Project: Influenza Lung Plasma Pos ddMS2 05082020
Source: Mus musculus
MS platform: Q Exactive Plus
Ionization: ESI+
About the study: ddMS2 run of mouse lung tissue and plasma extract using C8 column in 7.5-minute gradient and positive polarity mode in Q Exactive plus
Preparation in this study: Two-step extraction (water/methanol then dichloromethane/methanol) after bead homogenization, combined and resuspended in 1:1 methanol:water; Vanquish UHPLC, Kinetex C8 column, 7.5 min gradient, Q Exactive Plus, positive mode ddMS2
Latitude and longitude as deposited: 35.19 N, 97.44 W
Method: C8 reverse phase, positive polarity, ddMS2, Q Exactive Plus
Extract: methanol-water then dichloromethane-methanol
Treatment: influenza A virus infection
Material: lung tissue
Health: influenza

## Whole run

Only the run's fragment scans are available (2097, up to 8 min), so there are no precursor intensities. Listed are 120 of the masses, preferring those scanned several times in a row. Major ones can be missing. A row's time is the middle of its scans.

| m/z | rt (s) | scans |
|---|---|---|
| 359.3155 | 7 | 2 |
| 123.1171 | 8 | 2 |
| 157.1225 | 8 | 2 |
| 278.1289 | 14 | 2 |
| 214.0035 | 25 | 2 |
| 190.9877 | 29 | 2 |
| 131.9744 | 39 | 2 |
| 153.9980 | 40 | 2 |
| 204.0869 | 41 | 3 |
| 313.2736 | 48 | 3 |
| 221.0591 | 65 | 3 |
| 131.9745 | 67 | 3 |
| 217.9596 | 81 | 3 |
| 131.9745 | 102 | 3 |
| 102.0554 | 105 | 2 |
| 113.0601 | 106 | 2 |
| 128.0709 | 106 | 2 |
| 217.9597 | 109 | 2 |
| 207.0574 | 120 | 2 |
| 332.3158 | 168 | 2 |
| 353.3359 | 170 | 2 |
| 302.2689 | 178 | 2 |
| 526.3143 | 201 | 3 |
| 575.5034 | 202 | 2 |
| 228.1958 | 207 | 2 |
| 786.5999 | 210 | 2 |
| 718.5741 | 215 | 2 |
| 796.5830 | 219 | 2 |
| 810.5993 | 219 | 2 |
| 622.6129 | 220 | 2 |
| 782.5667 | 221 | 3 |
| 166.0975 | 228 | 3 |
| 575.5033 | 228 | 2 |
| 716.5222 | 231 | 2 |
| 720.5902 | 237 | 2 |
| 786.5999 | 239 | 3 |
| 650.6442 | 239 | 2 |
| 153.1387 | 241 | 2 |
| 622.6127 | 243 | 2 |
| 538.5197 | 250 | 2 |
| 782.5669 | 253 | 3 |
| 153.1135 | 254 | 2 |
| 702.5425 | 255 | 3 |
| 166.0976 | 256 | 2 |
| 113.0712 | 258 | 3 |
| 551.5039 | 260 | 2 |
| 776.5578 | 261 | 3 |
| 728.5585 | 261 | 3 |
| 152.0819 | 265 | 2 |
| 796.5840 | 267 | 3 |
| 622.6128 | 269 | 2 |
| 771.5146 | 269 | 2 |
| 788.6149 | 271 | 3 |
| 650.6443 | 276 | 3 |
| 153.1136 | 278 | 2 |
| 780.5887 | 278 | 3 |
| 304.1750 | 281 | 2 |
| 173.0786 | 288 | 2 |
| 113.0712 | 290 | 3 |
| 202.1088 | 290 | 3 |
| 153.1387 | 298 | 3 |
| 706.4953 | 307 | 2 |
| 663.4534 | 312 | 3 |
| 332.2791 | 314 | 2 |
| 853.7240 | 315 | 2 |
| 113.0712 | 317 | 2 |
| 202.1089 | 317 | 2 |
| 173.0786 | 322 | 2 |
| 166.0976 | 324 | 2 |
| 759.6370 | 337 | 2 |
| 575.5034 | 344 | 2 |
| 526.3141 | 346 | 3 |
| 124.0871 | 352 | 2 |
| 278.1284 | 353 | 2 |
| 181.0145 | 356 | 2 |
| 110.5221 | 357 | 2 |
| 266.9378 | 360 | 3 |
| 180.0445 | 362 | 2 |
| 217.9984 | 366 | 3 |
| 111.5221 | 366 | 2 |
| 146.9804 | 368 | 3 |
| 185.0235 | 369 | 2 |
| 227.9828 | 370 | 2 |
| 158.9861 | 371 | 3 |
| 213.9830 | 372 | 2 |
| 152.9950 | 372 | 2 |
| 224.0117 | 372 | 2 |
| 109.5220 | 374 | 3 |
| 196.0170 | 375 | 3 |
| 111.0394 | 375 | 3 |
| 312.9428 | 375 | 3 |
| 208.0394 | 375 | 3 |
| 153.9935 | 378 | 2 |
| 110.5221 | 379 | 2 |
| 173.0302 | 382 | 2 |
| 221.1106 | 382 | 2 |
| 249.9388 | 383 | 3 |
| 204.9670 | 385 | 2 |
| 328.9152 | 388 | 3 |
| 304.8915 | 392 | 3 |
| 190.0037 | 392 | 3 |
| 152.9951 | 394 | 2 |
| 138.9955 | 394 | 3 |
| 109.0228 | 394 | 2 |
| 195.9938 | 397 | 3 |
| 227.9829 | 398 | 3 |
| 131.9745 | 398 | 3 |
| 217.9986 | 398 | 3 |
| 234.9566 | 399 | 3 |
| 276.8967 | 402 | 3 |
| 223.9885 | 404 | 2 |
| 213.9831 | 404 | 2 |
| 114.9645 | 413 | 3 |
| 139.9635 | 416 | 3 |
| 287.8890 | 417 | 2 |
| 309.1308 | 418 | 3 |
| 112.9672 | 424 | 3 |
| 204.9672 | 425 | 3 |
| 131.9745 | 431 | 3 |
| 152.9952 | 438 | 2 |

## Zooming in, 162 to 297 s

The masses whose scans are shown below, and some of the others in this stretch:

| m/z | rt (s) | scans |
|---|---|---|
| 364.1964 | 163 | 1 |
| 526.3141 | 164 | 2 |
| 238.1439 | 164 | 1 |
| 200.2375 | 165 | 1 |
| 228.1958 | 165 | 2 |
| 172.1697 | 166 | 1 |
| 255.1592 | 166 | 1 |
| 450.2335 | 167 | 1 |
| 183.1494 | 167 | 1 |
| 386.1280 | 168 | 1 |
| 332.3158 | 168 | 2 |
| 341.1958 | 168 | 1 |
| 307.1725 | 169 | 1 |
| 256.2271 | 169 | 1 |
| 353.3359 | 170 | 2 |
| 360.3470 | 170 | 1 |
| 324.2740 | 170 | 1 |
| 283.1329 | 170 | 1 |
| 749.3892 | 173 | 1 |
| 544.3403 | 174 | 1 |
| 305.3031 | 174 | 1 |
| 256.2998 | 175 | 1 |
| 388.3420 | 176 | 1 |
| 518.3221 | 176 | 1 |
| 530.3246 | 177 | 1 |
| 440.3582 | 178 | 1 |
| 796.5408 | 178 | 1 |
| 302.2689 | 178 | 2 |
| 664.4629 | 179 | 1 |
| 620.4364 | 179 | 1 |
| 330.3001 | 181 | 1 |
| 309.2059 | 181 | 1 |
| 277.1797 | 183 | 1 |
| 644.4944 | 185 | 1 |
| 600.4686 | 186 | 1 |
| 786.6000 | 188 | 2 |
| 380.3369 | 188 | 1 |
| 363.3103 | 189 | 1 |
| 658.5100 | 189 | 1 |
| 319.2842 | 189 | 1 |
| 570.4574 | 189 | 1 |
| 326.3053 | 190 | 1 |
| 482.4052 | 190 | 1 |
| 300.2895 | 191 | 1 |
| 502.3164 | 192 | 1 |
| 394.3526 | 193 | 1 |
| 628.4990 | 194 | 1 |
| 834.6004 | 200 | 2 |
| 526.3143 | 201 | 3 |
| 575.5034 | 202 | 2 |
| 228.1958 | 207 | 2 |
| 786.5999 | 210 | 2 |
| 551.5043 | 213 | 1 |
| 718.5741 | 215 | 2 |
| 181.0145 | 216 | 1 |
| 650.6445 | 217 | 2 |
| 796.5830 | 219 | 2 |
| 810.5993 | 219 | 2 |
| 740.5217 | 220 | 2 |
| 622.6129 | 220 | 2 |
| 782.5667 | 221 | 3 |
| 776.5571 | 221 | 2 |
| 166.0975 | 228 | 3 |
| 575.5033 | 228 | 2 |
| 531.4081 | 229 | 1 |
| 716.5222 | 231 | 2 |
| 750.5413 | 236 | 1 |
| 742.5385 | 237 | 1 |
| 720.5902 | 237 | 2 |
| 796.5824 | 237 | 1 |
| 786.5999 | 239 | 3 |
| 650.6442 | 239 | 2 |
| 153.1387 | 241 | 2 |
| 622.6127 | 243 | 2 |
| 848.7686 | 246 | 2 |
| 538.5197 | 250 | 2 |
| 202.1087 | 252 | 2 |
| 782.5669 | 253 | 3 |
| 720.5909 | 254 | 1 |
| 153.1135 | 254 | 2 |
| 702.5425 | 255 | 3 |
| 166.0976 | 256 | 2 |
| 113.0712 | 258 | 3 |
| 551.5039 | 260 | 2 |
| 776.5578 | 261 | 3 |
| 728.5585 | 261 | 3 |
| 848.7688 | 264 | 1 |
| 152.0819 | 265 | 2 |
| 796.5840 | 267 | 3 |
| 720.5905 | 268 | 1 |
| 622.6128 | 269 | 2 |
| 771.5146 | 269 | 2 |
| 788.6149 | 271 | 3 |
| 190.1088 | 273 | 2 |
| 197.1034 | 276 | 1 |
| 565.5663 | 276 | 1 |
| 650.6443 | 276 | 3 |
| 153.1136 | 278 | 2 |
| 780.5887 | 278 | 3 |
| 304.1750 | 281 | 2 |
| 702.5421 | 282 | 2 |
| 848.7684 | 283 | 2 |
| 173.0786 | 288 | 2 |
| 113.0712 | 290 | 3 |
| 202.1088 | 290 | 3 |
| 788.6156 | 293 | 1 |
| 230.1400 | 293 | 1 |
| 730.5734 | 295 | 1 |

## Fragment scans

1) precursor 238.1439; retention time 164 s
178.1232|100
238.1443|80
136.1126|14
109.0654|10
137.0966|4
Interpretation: Ion C13H20NO3+, likely [M+H]+ of C13H19NO3; structure open.
Peak assignments:
  109.0654 C7H9O+
  136.1126 C9H14N+
  137.0966 C9H13O+
  178.1232 C11H16NO+ (C2H4O2 lost)
  238.1443 C13H20NO3+ precursor

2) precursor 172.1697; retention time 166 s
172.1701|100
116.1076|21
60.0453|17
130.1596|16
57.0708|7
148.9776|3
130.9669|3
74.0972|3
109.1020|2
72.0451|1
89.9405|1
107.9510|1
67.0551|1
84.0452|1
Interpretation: Ion C10H22NO+, likely [M+H]+ of C10H21NO; structure open.
Peak assignments:
  57.0708 C4H9+
  60.0453 C2H6NO+
  67.0551 C5H7+
  72.0451 C3H6NO+
  74.0972 C4H12N+ (C6H10O lost)
  109.1020 C8H13+
  116.1076 C6H14NO+ (C4H8 lost)
  130.1596 C8H20N+ (C2H2O lost)
  172.1701 C10H22NO+ precursor

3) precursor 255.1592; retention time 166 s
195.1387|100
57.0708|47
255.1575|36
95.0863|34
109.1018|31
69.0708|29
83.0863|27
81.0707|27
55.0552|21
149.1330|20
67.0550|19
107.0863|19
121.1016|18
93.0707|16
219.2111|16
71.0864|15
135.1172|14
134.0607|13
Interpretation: Composition C14H23O4+; not identified further.
Peak assignments:
  55.0552 C4H7+
  57.0708 C4H9+
  67.0550 C5H7+
  69.0708 C5H9+
  71.0864 C5H11+
  81.0707 C6H9+
  83.0863 C6H11+
  93.0707 C7H9+
  95.0863 C7H11+
  107.0863 C8H11+
  109.1018 C8H13+
  121.1016 C9H13+
  135.1172 C10H15+
  149.1330 C11H17+
  195.1387 C12H19O2+ (C2H4O2 lost)

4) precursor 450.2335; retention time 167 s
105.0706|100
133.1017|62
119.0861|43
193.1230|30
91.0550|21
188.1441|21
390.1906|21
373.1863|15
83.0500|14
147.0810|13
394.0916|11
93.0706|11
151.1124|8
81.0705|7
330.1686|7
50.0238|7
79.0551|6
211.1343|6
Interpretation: Composition C20H36NO10+; not identified further.
Peak assignments:
  79.0551 C6H7+
  81.0705 C6H9+
  83.0500 C5H7O+
  91.0550 C7H7+
  93.0706 C7H9+
  105.0706 C8H9+
  119.0861 C9H11+
  133.1017 C10H13+
  147.0810 C10H11O+
  151.1124 C10H15O+
  188.1441 C13H18N+
  193.1230 C12H17O2+
  211.1343 C12H19O3+
  390.1906 C18H30O9+•

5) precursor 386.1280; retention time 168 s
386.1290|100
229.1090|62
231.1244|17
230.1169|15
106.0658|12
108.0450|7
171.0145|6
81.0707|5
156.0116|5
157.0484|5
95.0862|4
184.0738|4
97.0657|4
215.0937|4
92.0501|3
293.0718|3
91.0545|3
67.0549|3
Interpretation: Ion C18H20N5O3S+, likely [M+H]+ of C18H19N5O3S; structure open.
Chance of each structure for C18H19N5O3S [M+H]+:
  COc1cc(NS(=O)(=O)c2ccc(N)cc2)nc(N(C)c2ccccc2)n1 (in silico) (10%)
  not listed (90%)
Peak assignments:
  67.0549 C5H7+
  81.0707 C6H9+
  91.0545 C7H7+
  92.0501 C6H6N+
  95.0862 C7H11+
  97.0657 C6H9O+
  106.0658 C7H8N+
  108.0450 C6H6NO+
  156.0116 C6H6NO2S+
  215.0937 C11H11N4O+
  229.1090 C12H13N4O+
  230.1169 C12H14N4O+•
  293.0718 C12H13N4O3S+ (C6H7N lost)
  386.1290 C18H20N5O3S+ precursor

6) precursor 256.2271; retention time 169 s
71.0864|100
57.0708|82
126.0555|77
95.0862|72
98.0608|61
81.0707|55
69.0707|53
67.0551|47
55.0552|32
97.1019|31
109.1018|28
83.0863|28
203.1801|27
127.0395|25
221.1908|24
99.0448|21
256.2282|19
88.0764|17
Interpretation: Composition C15H30NO2+; not identified further.
Peak assignments:
  55.0552 C4H7+
  57.0708 C4H9+
  67.0551 C5H7+
  69.0707 C5H9+
  71.0864 C5H11+
  81.0707 C6H9+
  83.0863 C6H11+
  88.0764 C4H10NO+
  95.0862 C7H11+
  97.1019 C7H13+
  98.0608 C5H8NO+
  99.0448 C5H7O2+
  109.1018 C8H13+
  203.1801 C15H23+ (2 H2O + NH3 lost)
  221.1908 C15H25O+ (H2O + NH3 lost)
  256.2282 C15H30NO2+ precursor

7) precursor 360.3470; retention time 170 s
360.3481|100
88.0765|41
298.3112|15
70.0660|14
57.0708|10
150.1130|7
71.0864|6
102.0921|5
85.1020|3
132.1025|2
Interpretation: Ion C21H46NO3+, likely [M+H]+ of C21H45NO3; structure open.
Chance of each structure for C21H45NO3 [M+H]+:
  CCCCCCCCCCCCCCCN(CCO)CCOCCO (in silico) (22%)
  not listed (78%)
Peak assignments:
  57.0708 C4H9+
  70.0660 C4H8N+
  71.0864 C5H11+
  85.1020 C6H13+
  88.0765 C4H10NO+
  102.0921 C5H12NO+
  132.1025 C6H14NO2+
  150.1130 C6H16NO3+
  360.3481 C21H46NO3+ precursor

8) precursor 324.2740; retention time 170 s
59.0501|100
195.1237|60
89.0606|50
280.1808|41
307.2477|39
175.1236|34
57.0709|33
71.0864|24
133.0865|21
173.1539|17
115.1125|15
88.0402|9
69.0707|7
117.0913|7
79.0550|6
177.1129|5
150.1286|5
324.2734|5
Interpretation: Ion C16H38NO5+, likely [M+NH4]+ of C16H34O5; structure open.
Chance of each structure for C16H34O5 [M+NH4]+:
  CCCCCCCCOCCOCCOCCOCCO (39%)
  not listed (61%)
Peak assignments:
  57.0709 C4H9+
  59.0501 C3H7O+
  69.0707 C5H9+
  71.0864 C5H11+
  79.0550 C6H7+
  89.0606 C4H9O2+
  115.1125 C7H15O+
  117.0913 C6H13O2+
  133.0865 C6H13O3+
  150.1286 C10H16N+
  173.1539 C10H21O2+
  177.1129 C8H17O4+
  195.1237 C8H19O5+
  324.2734 C16H38NO5+ precursor

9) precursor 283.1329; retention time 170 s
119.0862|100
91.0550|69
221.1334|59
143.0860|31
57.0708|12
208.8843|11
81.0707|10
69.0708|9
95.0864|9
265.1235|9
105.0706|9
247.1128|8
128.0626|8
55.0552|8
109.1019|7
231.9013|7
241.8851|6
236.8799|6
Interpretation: Composition C18H19O3+; not identified further.
Peak assignments:
  55.0552 C4H7+
  57.0708 C4H9+
  69.0708 C5H9+
  81.0707 C6H9+
  91.0550 C7H7+
  95.0864 C7H11+
  105.0706 C8H9+
  109.1019 C8H13+
  119.0862 C9H11+
  143.0860 C11H11+
  221.1334 C17H17+ (CH2O3 lost)
  247.1128 C18H15O+ (2 H2O lost)
  265.1235 C18H17O2+ (H2O lost)

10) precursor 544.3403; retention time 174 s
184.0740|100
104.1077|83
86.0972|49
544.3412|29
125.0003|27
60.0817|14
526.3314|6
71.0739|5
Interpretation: [M+H]+ of LPC 20:4, C28H50NO7P (rule-based lipid annotation).
Peak assignments:
  60.0817 C3H10N+
  86.0972 C5H12N+
  104.1077 C5H14NO+
  125.0003 C2H6O4P+
  184.0740 C5H15NO4P+
  526.3314 C28H49NO6P+ (H2O lost)
  544.3412 C28H51NO7P+ precursor

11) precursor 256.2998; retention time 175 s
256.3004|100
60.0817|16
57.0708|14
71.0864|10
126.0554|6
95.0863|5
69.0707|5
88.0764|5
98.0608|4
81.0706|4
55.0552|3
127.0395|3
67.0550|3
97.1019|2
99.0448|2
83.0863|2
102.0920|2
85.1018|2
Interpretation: Composition C17H38N+; not identified further.
Peak assignments:
  55.0552 C4H7+
  57.0708 C4H9+
  69.0707 C5H9+
  71.0864 C5H11+
  83.0863 C6H11+
  85.1018 C6H13+
  97.1019 C7H13+
  256.3004 C17H38N+ precursor

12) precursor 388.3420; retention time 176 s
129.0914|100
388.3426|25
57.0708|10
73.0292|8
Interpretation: Composition C22H46NO4+; not identified further.
Peak assignments:
  57.0708 C4H9+
  73.0292 C3H5O2+
  129.0914 C7H13O2+
  388.3426 C22H46NO4+ precursor

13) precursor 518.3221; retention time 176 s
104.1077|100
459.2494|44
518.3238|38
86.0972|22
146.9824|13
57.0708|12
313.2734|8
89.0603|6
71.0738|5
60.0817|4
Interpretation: Lipid LPC 16:0 (C24H50NO7P, [M+Na]+), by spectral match.
Peak assignments:
  57.0708 C4H9+
  60.0817 C3H10N+
  86.0972 C5H12N+
  104.1077 C5H14NO+
  146.9824 C2H5NaO4P+
  459.2494 C21H41NaO7P+ (C3H9N lost)
  518.3238 C24H50NNaO7P+ precursor

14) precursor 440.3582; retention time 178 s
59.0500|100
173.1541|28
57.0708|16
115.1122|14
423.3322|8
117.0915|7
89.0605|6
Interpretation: Ion C22H50NO7+, likely [M+NH4]+ of C22H46O7; structure open.
Chance of each structure for C22H46O7 [M+NH4]+:
  CCCCOCC(C)OCC(C)OCC(C)OCC(C)OCC(C)OCC(C)O (29%)
  CCCCOC(C)COC(C)COC(C)COC(C)COC(C)COC(C)CO (18%)
  CC(C)COC(C)COC(C)COC(C)COC(C)COC(C)COC(C)CO (4%)
  not listed (49%)
Peak assignments:
  57.0708 C4H9+
  59.0500 C3H7O+
  89.0605 C4H9O2+
  115.1122 C7H15O+
  117.0915 C6H13O2+
  173.1541 C10H21O2+

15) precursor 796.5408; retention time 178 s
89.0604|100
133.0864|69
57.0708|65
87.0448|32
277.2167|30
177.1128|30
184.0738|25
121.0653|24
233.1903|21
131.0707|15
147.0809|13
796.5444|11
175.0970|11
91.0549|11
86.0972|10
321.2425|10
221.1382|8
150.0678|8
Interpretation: Ion C40H78NO14+, likely [M+NH4]+ of C40H74O14; structure open.
Chance of each structure for C40H74O14 [M+NH4]+:
  Triton X-100.13, CC(C)(C)CC(C)(C)c1ccc(OCCOCCOCCOCCOCCOCCOCCOCCOCCOCCOCCOCCOCCO)cc1 (48%)
  CCCCCCCCc1ccc(OCCOCCOCCOCCOCCOCCOCCOCCOCCOCCOCCOCCOCCO)cc1 (15%)
  not listed (37%)
Peak assignments:
  57.0708 C4H9+
  87.0448 C4H7O2+
  89.0604 C4H9O2+
  91.0549 C7H7+
  121.0653 C8H9O+
  131.0707 C6H11O3+
  133.0864 C6H13O3+
  147.0809 C10H11O+
  175.0970 C8H15O4+
  177.1128 C8H17O4+
  796.5444 C40H78NO14+ precursor

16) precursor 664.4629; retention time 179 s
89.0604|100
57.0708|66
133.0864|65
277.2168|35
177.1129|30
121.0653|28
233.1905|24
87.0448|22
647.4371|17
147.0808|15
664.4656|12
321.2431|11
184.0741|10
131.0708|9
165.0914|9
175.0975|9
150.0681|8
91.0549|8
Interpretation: Level 3: related to the [M+NH4]+ ion of Nonoxynol-9, CCCCCCCCCc1ccc(OCCOCCOCCOCCOCCOCCOCCOCCOCCO)cc1, with +CH2O (+30.0106 Da). Likely C34H62O11, observed as [M+NH4]+. The link is tentative.
Peak assignments:
  57.0708 C4H9+
  87.0448 C4H7O2+
  89.0604 C4H9O2+
  91.0549 C7H7+
  121.0653 C8H9O+
  131.0708 C6H11O3+
  133.0864 C6H13O3+
  147.0808 C10H11O+
  165.0914 C10H13O2+
  175.0975 C8H15O4+
  177.1129 C8H17O4+
  664.4656 C34H66NO11+ precursor

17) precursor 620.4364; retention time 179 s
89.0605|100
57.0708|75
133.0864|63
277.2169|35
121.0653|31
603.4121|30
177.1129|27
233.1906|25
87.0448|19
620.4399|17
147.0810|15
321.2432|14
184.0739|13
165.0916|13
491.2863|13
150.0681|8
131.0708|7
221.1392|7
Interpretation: Level 3: related to the [M+NH4]+ ion of Nonoxynol-9, CCCCCCCCCc1ccc(OCCOCCOCCOCCOCCOCCOCCOCCOCCO)cc1, with -CH2 (-14.0157 Da). That gives C32H58O10 ([M+NH4]+). Likely change: one CH2 fewer (demethylated form or lower homolog). Treat the relationship as a lead only.
Peak assignments:
  57.0708 C4H9+
  87.0448 C4H7O2+
  89.0605 C4H9O2+
  121.0653 C8H9O+
  131.0708 C6H11O3+
  133.0864 C6H13O3+
  147.0810 C10H11O+
  165.0916 C10H13O2+
  177.1129 C8H17O4+
  221.1392 C10H21O5+
  233.1906 C16H25O+
  603.4121 C32H59O10+ (NH3 lost)
  620.4399 C32H62NO10+ precursor

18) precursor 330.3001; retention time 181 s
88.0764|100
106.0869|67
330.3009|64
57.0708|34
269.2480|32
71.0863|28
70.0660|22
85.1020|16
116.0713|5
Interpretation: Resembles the [M+H]+ spectrum of Lauryl diethanolamide (CCCCCCCCCCCC(=O)N(CCO)CCO, m/z 288.2533); the precursor differs by +C3H6. So [M+H]+ of C19H39NO3. Probably C3H6 more (longer chain); the site is not known. The scaffold is a hypothesis.
Peak assignments:
  57.0708 C4H9+
  70.0660 C4H8N+
  71.0863 C5H11+
  85.1020 C6H13+
  88.0764 C4H10NO+
  106.0869 C4H12NO2+
  330.3009 C19H40NO3+ precursor

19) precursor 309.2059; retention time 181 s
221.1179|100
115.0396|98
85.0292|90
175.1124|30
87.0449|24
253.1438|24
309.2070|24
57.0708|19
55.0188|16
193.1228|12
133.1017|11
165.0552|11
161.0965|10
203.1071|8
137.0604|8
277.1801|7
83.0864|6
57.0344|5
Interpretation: Ion C18H29O4+, likely [M+H]+ of C18H28O4; structure open.
Peak assignments:
  55.0188 C3H3O+
  57.0344 C3H5O+
  57.0708 C4H9+
  83.0864 C6H11+
  85.0292 C4H5O2+
  87.0449 C4H7O2+
  115.0396 C5H7O3+
  133.1017 C10H13+
  137.0604 C8H9O2+
  161.0965 C11H13O+
  165.0552 C9H9O3+
  175.1124 C12H15O+
  193.1228 C12H17O2+
  221.1179 C13H17O3+ (C5H12O lost)
  309.2070 C18H29O4+ precursor

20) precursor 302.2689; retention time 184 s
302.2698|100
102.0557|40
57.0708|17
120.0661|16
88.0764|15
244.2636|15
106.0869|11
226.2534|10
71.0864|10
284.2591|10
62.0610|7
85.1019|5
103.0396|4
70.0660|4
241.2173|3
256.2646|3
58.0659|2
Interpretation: Ion C17H36NO3+, likely [M+H]+ of C17H35NO3; structure open.
Peak assignments:
  57.0708 C4H9+
  58.0659 C3H8N+
  62.0610 C2H8NO+
  70.0660 C4H8N+
  71.0864 C5H11+
  85.1019 C6H13+
  88.0764 C4H10NO+
  102.0557 C4H8NO2+
  103.0396 C4H7O3+
  106.0869 C4H12NO2+
  120.0661 C4H10NO3+
  226.2534 C15H32N+ (C2H4O3 lost)
  241.2173 C15H29O2+ (C2H7NO lost)
  256.2646 C16H34NO+ (CH2O2 lost)
  302.2698 C17H36NO3+ precursor

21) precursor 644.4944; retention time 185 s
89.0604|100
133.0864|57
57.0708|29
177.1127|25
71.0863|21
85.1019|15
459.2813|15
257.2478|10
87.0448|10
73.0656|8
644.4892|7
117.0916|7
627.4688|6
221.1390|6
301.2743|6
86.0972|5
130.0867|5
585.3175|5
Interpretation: Composition C32H70NO11+; not identified further. Likely class: Organooxygen compounds.
Peak assignments:
  57.0708 C4H9+
  71.0863 C5H11+
  73.0656 C4H9O+
  85.1019 C6H13+
  87.0448 C4H7O2+
  89.0604 C4H9O2+
  117.0916 C6H13O2+
  133.0864 C6H13O3+
  177.1127 C8H17O4+
  221.1390 C10H21O5+
  459.2813 C20H43O11+

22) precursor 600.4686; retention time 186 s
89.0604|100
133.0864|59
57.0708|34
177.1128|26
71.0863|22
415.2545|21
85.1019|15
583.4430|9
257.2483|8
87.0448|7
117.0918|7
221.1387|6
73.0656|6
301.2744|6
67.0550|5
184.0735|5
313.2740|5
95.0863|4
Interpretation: Neutral formula C30H62O10 ([M+NH4]+); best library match Polidocanol, SMILES O(CCOCCOCCOCCCCCCCCCCCC)CCOCCOCCOCCOCCOCCO. Chain, branch and double-bond positions are not determined.
Peak assignments:
  57.0708 C4H9+
  71.0863 C5H11+
  73.0656 C4H9O+
  85.1019 C6H13+
  87.0448 C4H7O2+
  89.0604 C4H9O2+
  117.0918 C6H13O2+
  133.0864 C6H13O3+
  177.1128 C8H17O4+
  221.1387 C10H21O5+
  257.2483 C16H33O2+

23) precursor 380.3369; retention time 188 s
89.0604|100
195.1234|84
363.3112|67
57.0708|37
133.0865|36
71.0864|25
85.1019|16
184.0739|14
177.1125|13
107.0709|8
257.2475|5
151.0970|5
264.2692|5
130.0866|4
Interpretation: [M+NH4]+ of C20H42O5; probably 3,6,9,12-Tetraoxatetracosan-1-ol, CCCCCCCCCCCCOCCOCCOCCOCCO or a near isomer. Likely class: Organooxygen compounds.
Peak assignments:
  57.0708 C4H9+
  71.0864 C5H11+
  85.1019 C6H13+
  107.0709 C4H11O3+
  151.0970 C6H15O4+
  195.1234 C8H19O5+

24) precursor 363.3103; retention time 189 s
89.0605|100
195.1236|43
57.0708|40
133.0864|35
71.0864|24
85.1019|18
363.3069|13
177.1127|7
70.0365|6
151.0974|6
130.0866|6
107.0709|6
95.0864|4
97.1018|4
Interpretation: Comes out with scan 23, and together they fit one molecule, C20H42O5, as [M+NH4]+ there and [M+H]+ here. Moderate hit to 3,6,9,12-Tetraoxatetracosan-1-ol, CCCCCCCCCCCCOCCOCCOCCOCCO; C20H42O5 as [M+H]+. The formula is firmer than the structure. Chain, branch and double-bond positions are not determined.
Peak assignments:
  57.0708 C4H9+
  71.0864 C5H11+
  85.1019 C6H13+
  97.1018 C7H13+
  107.0709 C4H11O3+
  151.0974 C6H15O4+
  195.1236 C8H19O5+

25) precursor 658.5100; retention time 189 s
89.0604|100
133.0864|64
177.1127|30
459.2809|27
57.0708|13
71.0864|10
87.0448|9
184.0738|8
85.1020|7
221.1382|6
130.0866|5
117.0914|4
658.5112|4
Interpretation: Composition C33H72NO11+; not identified further. Likely class: Organooxygen compounds.
Peak assignments:
  57.0708 C4H9+
  71.0864 C5H11+
  85.1020 C6H13+
  87.0448 C4H7O2+
  89.0604 C4H9O2+
  117.0914 C6H13O2+
  133.0864 C6H13O3+
  177.1127 C8H17O4+
  658.5112 C33H72NO11+ precursor

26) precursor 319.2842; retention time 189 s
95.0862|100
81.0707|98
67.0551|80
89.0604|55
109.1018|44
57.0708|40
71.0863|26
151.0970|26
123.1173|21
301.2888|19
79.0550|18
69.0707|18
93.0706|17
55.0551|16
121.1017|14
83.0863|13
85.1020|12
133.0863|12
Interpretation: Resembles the [M+H]+ spectrum of Methyl heptadecanoate (CCCCCCCCCCCCCCCCC(=O)OC, m/z 285.2788); the precursor differs by +H2O2. Ion C18H39O4+, neutral C18H38O4. The scaffold is a hypothesis.
Peak assignments:
  55.0551 C4H7+
  57.0708 C4H9+
  67.0551 C5H7+
  69.0707 C5H9+
  71.0863 C5H11+
  81.0707 C6H9+
  83.0863 C6H11+
  93.0706 C7H9+
  95.0862 C7H11+
  109.1018 C8H13+

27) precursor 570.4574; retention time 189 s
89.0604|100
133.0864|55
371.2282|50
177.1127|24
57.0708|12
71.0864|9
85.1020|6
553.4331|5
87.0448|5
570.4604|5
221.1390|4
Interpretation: Ion C29H64NO9+, likely [M+NH4]+ of C29H60O9; structure open. Likely class: Organooxygen compounds.
Chance of each structure for C29H60O9 [M+NH4]+:
  CCCCCCCCCCCC(C)OCCOCCOCCOCCOCCOCCOCCOCCO (26%)
  CCCCCCCCCCCCCOCCOCCOCCOCCOCCOCCOCCOCCO (14%)
  CCCCCCCCCCC(CC)OCCOCCOCCOCCOCCOCCOCCOCCO (in silico) (4%)
  CCCCCCC(CCCCCC)OCCOCCOCCOCCOCCOCCOCCOCCO (in silico) (3%)
  not listed (53%)
Peak assignments:
  57.0708 C4H9+
  71.0864 C5H11+
  85.1020 C6H13+
  87.0448 C4H7O2+
  89.0604 C4H9O2+
  133.0864 C6H13O3+
  177.1127 C8H17O4+
  221.1390 C10H21O5+
  553.4331 C29H61O9+ (NH3 lost)
  570.4604 C29H64NO9+ precursor

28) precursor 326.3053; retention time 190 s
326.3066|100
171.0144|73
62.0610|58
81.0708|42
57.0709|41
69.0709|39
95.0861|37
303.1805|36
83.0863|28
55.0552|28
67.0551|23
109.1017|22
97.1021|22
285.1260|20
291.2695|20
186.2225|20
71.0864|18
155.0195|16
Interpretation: Fragments are those of a N-acylethanolamine. Mass fits NAE 18:1, C20H39NO2, as [M+H]+.
Peak assignments:
  55.0552 C4H7+
  57.0709 C4H9+
  62.0610 C2H8NO+
  67.0551 C5H7+
  69.0709 C5H9+
  71.0864 C5H11+
  81.0708 C6H9+
  83.0863 C6H11+
  95.0861 C7H11+
  97.1021 C7H13+
  109.1017 C8H13+
  186.2225 C12H28N+
  291.2695 C20H35O+ (H2O + NH3 lost)
  326.3066 C20H40NO2+ precursor

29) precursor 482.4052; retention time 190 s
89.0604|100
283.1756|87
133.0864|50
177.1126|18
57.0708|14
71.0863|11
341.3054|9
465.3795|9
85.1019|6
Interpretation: Ion C25H56NO7+, likely [M+NH4]+ of C25H52O7; structure open.
Chance of each structure for C25H52O7 [M+NH4]+:
  CCCCCCCCCCCCCOCCOCCOCCOCCOCCOCCO (28%)
  CCCCCCCCCCCC(C)OCCOCCOCCOCCOCCOCCO (in silico) (6%)
  not listed (66%)
Peak assignments:
  57.0708 C4H9+
  71.0863 C5H11+
  85.1019 C6H13+

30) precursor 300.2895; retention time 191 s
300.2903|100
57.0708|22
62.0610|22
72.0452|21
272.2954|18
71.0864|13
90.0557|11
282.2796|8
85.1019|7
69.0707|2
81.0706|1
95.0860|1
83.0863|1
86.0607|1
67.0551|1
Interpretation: Lipid: NAE 16:0 (C18H37NO2, [M+H]+).
Peak assignments:
  57.0708 C4H9+
  62.0610 C2H8NO+
  67.0551 C5H7+
  69.0707 C5H9+
  71.0864 C5H11+
  72.0452 C3H6NO+
  81.0706 C6H9+
  83.0863 C6H11+
  85.1019 C6H13+
  86.0607 C4H8NO+
  90.0557 C3H8NO2+
  95.0860 C7H11+
  300.2903 C18H38NO2+ precursor

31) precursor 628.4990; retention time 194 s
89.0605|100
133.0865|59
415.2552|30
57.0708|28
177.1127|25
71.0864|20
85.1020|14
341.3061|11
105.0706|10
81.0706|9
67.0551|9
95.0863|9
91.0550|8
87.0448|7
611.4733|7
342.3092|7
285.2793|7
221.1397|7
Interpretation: Composition C32H70NO10+; not identified further.
Peak assignments:
  57.0708 C4H9+
  67.0551 C5H7+
  71.0864 C5H11+
  81.0706 C6H9+
  85.1020 C6H13+
  87.0448 C4H7O2+
  89.0605 C4H9O2+
  91.0550 C7H7+
  95.0863 C7H11+
  105.0706 C8H9+
  133.0865 C6H13O3+
  177.1127 C8H17O4+
  221.1397 C10H21O5+
  341.3061 C21H41O3+
  415.2552 C18H39O10+

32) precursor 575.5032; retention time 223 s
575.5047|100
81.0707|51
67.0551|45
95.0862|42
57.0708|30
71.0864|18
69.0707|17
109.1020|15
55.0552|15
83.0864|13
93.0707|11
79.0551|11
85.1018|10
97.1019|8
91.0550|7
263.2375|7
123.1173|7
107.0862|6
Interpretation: Composition C37H67O4+; not identified further. Likely class: Glycerolipids.
Peak assignments:
  55.0552 C4H7+
  57.0708 C4H9+
  67.0551 C5H7+
  69.0707 C5H9+
  71.0864 C5H11+
  79.0551 C6H7+
  81.0707 C6H9+
  83.0864 C6H11+
  85.1018 C6H13+
  91.0550 C7H7+
  93.0707 C7H9+
  95.0862 C7H11+
  97.1019 C7H13+
  107.0862 C8H11+
  109.1020 C8H13+
  123.1173 C9H15+
  575.5047 C37H67O4+ precursor

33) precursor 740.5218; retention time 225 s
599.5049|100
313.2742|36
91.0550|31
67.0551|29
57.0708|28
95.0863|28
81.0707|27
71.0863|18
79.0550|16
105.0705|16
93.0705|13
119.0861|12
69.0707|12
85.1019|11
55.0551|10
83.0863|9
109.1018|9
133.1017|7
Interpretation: PE 36:4, C41H74NO8P, [M+H]+; phosphatidylethanolamine by its class-specific fragments.
Peak assignments:
  55.0551 C4H7+
  57.0708 C4H9+
  67.0551 C5H7+
  69.0707 C5H9+
  71.0863 C5H11+
  79.0550 C6H7+
  81.0707 C6H9+
  83.0863 C6H11+
  85.1019 C6H13+
  91.0550 C7H7+
  93.0705 C7H9+
  95.0863 C7H11+
  105.0705 C8H9+
  109.1018 C8H13+
  119.0861 C9H11+
  133.1017 C10H13+

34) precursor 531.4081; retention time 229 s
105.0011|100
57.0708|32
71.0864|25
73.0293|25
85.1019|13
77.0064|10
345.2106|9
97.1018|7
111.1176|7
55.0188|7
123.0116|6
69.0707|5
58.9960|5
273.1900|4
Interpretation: [M+H]+ of C30H58O5S; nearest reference CCCCCCCCCCCCOC(=O)CCSCCC(=O)OCCCCCCC(O)CCCCC, or a close isomer. Branching and double-bond position are not determined by this spectrum.
Peak assignments:
  71.0864 C5H11+
  73.0293 C3H5O2+
  77.0064 C2H5OS+
  85.1019 C6H13+
  97.1018 C7H13+
  105.0011 C3H5O2S+
  111.1176 C8H15+
  123.0116 C3H7O3S+
  273.1900 C15H29O2S+
  345.2106 C18H33O4S+

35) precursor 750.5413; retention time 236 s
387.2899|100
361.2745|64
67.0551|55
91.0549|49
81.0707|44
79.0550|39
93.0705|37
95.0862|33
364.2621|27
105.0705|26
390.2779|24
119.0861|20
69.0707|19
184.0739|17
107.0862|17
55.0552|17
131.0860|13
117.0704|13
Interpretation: Composition C41H78NNaO7P+; not identified further. This ion alone may not settle the call.
Peak assignments:
  55.0552 C4H7+
  67.0551 C5H7+
  69.0707 C5H9+
  79.0550 C6H7+
  81.0707 C6H9+
  91.0549 C7H7+
  93.0705 C7H9+
  95.0862 C7H11+
  105.0705 C8H9+
  107.0862 C8H11+
  117.0704 C9H9+
  119.0861 C9H11+
  131.0860 C10H11+
  361.2745 C21H38NaO3+
  387.2899 C23H40NaO3+

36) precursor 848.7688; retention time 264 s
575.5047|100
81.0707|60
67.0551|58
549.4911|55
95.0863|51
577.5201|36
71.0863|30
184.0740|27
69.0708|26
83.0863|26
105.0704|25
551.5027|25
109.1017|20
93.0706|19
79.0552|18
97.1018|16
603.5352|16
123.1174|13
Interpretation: [M+NH4]+ of TG 50:2, C53H98O6 (rule-based lipid annotation).
Peak assignments:
  67.0551 C5H7+
  69.0708 C5H9+
  71.0863 C5H11+
  79.0552 C6H7+
  81.0707 C6H9+
  83.0863 C6H11+
  93.0706 C7H9+
  95.0863 C7H11+
  97.1018 C7H13+
  105.0704 C8H9+
  109.1017 C8H13+
  123.1174 C9H15+
  549.4911 C35H65O4+

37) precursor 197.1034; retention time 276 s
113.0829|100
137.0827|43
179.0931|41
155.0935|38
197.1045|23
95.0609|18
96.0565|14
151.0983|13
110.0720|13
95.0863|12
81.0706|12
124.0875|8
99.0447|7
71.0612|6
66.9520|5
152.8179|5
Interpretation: Ion C8H13N4O2+, likely [M+H]+ of C8H12N4O2; structure open.
Peak assignments:
  71.0612 C3H7N2+
  81.0706 C6H9+
  95.0609 C5H7N2+
  96.0565 C4H6N3+
  99.0447 C5H7O2+ (C3H6N4 lost)
  110.0720 C5H8N3+ (C3H5NO2 lost)
  113.0829 C4H9N4+ (C4H4O2 lost)
  124.0875 C6H10N3+ (C2H3NO2 lost)
  137.0827 C6H9N4+ (C2H4O2 lost)
  151.0983 C7H11N4+ (CH2O2 lost)
  155.0935 C6H11N4O+ (C2H2O lost)
  179.0931 C8H11N4O+ (H2O lost)
  197.1045 C8H13N4O2+ precursor

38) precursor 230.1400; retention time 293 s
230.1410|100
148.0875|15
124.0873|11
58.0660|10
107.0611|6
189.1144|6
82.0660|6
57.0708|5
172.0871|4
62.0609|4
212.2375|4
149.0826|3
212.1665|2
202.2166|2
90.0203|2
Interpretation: Composition C12H16N5+; not identified further.
Peak assignments:
  57.0708 C4H9+
  58.0660 C3H8N+
  82.0660 C5H8N+
  107.0611 C6H7N2+
  124.0873 C6H10N3+
  148.0875 C8H10N3+ (C4H6N2 lost)
  149.0826 C7H9N4+ (C5H7N lost)
  172.0871 C10H10N3+ (C2H6N2 lost)
  189.1144 C10H13N4+ (C2H3N lost)
  230.1410 C12H16N5+ precursor

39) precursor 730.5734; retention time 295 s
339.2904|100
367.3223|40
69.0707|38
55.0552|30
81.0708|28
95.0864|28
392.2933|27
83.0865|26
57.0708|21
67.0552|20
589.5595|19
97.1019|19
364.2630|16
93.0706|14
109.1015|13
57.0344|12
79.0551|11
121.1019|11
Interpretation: Composition C41H81NO7P+; not identified further.
Peak assignments:
  55.0552 C4H7+
  57.0344 C3H5O+
  57.0708 C4H9+
  67.0552 C5H7+
  69.0707 C5H9+
  79.0551 C6H7+
  81.0708 C6H9+
  83.0865 C6H11+
  93.0706 C7H9+
  95.0864 C7H11+
  97.1019 C7H13+
  109.1015 C8H13+
  121.1019 C9H13+
  339.2904 C21H39O3+
  364.2630 C18H39NO4P+
  367.3223 C23H43O3+
  392.2933 C24H40O4+•
  589.5595 C39H73O3+

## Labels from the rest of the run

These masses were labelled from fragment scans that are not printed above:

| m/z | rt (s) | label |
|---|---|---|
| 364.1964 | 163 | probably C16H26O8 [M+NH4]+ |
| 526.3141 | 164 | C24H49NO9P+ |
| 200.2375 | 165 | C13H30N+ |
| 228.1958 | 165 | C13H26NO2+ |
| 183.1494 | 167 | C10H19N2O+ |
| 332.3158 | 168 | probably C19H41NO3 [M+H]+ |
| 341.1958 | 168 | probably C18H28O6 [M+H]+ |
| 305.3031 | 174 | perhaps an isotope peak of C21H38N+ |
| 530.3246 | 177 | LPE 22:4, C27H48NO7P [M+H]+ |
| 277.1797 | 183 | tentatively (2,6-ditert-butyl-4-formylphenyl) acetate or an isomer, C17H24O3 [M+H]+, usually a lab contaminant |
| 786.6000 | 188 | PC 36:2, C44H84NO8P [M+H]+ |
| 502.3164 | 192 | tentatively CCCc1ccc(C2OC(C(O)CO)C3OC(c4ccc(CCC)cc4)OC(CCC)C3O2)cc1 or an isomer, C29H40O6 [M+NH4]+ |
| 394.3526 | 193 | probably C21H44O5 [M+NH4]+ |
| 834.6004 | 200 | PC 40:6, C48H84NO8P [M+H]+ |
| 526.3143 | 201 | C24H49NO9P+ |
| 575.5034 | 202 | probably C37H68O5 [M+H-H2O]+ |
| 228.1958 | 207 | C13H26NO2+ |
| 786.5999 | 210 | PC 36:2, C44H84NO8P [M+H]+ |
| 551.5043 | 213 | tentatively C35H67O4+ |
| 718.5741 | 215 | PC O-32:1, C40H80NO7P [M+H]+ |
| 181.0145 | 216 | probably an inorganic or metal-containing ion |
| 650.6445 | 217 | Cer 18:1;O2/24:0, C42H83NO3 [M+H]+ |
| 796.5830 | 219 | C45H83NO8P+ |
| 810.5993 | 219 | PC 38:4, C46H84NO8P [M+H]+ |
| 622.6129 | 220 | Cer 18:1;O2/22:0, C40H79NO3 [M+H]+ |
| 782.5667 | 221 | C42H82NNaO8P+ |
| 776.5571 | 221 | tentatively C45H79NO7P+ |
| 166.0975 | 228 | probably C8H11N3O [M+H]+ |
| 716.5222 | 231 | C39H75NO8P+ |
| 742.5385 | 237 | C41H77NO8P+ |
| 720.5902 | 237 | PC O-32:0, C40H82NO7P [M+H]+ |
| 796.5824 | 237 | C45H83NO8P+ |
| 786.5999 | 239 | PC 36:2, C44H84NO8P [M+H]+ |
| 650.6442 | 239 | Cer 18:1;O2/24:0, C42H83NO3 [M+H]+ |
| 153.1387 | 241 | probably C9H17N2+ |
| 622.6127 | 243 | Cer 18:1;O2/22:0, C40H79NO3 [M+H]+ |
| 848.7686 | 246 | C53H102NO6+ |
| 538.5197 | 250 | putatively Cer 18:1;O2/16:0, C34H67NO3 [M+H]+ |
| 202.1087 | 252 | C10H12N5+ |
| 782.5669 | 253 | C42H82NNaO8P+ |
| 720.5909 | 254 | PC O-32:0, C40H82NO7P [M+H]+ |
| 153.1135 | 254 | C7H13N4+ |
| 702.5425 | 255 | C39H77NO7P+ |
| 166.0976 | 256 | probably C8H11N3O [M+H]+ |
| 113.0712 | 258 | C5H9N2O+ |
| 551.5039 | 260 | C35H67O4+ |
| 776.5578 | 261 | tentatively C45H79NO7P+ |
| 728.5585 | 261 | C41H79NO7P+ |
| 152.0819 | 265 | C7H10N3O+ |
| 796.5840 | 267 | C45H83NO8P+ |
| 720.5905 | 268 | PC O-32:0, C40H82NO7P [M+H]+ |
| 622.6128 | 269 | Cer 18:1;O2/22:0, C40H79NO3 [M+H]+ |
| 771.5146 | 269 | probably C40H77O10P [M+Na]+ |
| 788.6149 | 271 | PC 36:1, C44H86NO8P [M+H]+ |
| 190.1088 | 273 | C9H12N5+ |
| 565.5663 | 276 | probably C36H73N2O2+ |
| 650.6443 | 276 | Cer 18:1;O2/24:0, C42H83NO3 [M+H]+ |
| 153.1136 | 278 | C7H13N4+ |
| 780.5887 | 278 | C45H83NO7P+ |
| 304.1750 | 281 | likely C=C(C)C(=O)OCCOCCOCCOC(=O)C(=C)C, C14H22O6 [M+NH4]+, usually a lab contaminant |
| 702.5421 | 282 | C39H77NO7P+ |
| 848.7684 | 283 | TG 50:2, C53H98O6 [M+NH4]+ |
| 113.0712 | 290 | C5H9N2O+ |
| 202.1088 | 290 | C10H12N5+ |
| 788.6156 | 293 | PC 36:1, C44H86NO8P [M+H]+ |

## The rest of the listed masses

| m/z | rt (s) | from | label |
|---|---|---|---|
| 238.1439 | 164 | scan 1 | probably C13H19NO3 [M+H]+ |
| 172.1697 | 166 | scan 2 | probably C10H21NO [M+H]+ |
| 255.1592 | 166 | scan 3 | C14H23O4+ |
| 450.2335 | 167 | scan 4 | C20H36NO10+ |
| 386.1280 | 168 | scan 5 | probably C18H19N5O3S [M+H]+ |
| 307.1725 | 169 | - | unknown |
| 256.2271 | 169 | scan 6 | C15H30NO2+ |
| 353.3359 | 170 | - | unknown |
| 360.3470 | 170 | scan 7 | probably C21H45NO3 [M+H]+ |
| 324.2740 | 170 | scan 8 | probably C16H34O5 [M+NH4]+ |
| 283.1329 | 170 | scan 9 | C18H19O3+ |
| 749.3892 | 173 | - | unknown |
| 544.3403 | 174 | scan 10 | LPC 20:4, C28H50NO7P [M+H]+ |
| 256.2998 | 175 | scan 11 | C17H38N+ |
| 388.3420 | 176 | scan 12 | C22H46NO4+ |
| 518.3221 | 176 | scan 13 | putatively LPC 16:0, C24H50NO7P [M+Na]+ |
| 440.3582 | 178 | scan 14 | probably C22H46O7 [M+NH4]+ |
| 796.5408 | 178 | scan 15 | probably C40H74O14 [M+NH4]+, in a PEG-type series, so probably a contaminant |
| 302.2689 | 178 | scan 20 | probably C17H35NO3 [M+H]+ |
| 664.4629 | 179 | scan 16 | probably C34H62O11 [M+NH4]+, in a PEG-type series, so probably a contaminant |
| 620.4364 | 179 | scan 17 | probably C32H58O10 [M+NH4]+, in a PEG-type series, so probably a contaminant |
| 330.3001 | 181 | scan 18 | probably C19H39NO3 [M+H]+ |
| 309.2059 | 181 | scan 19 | probably C18H28O4 [M+H]+ |
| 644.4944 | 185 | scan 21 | C32H70NO11+, in a PEG-type series, so probably a contaminant |
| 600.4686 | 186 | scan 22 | putatively Polidocanol or an isomer, C30H62O10 [M+NH4]+, usually a lab contaminant |
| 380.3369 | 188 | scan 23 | likely 3,6,9,12-Tetraoxatetracosan-1-ol or an isomer, C20H42O5 [M+NH4]+, usually a lab contaminant |
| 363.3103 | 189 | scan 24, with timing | probably [M+H]+ of the molecule that gives 380.3369 (likely 3,6,9,12-Tetraoxatetracosan-1-ol or an isomer), usually a lab contaminant |
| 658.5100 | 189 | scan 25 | C33H72NO11+ |
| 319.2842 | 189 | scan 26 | probably C18H38O4 [M+H]+ |
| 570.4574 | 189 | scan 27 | probably C29H60O9 [M+NH4]+ |
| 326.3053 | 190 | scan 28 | NAE 18:1, C20H39NO2 [M+H]+ |
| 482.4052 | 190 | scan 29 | probably C25H52O7 [M+NH4]+ |
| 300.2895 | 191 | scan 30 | NAE 16:0, C18H37NO2 [M+H]+ |
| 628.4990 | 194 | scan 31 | C32H70NO10+ |
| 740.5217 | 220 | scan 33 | PE 36:4, C41H74NO8P [M+H]+ |
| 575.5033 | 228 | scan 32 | C37H67O4+ |
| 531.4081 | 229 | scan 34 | tentatively CCCCCCCCCCCCOC(=O)CCSCCC(=O)OCCCCCCC(O)CCCCC or an isomer, C30H58O5S [M+H]+, usually a lab contaminant |
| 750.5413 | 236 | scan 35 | probably C41H78NNaO7P+ |
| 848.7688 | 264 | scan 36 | TG 50:2, C53H98O6 [M+NH4]+ |
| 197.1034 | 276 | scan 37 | probably C8H12N4O2 [M+H]+ |
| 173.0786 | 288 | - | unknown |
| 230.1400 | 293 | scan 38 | C12H16N5+ |
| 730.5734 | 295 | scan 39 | C41H81NO7P+ |

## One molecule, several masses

- At 188 s, 2 masses probably come from one molecule, likely 3,6,9,12-Tetraoxatetracosan-1-ol or an isomer (C20H42O5), usually a lab contaminant: 380.3369 [M+NH4]+ and 363.3103 [M+H]+.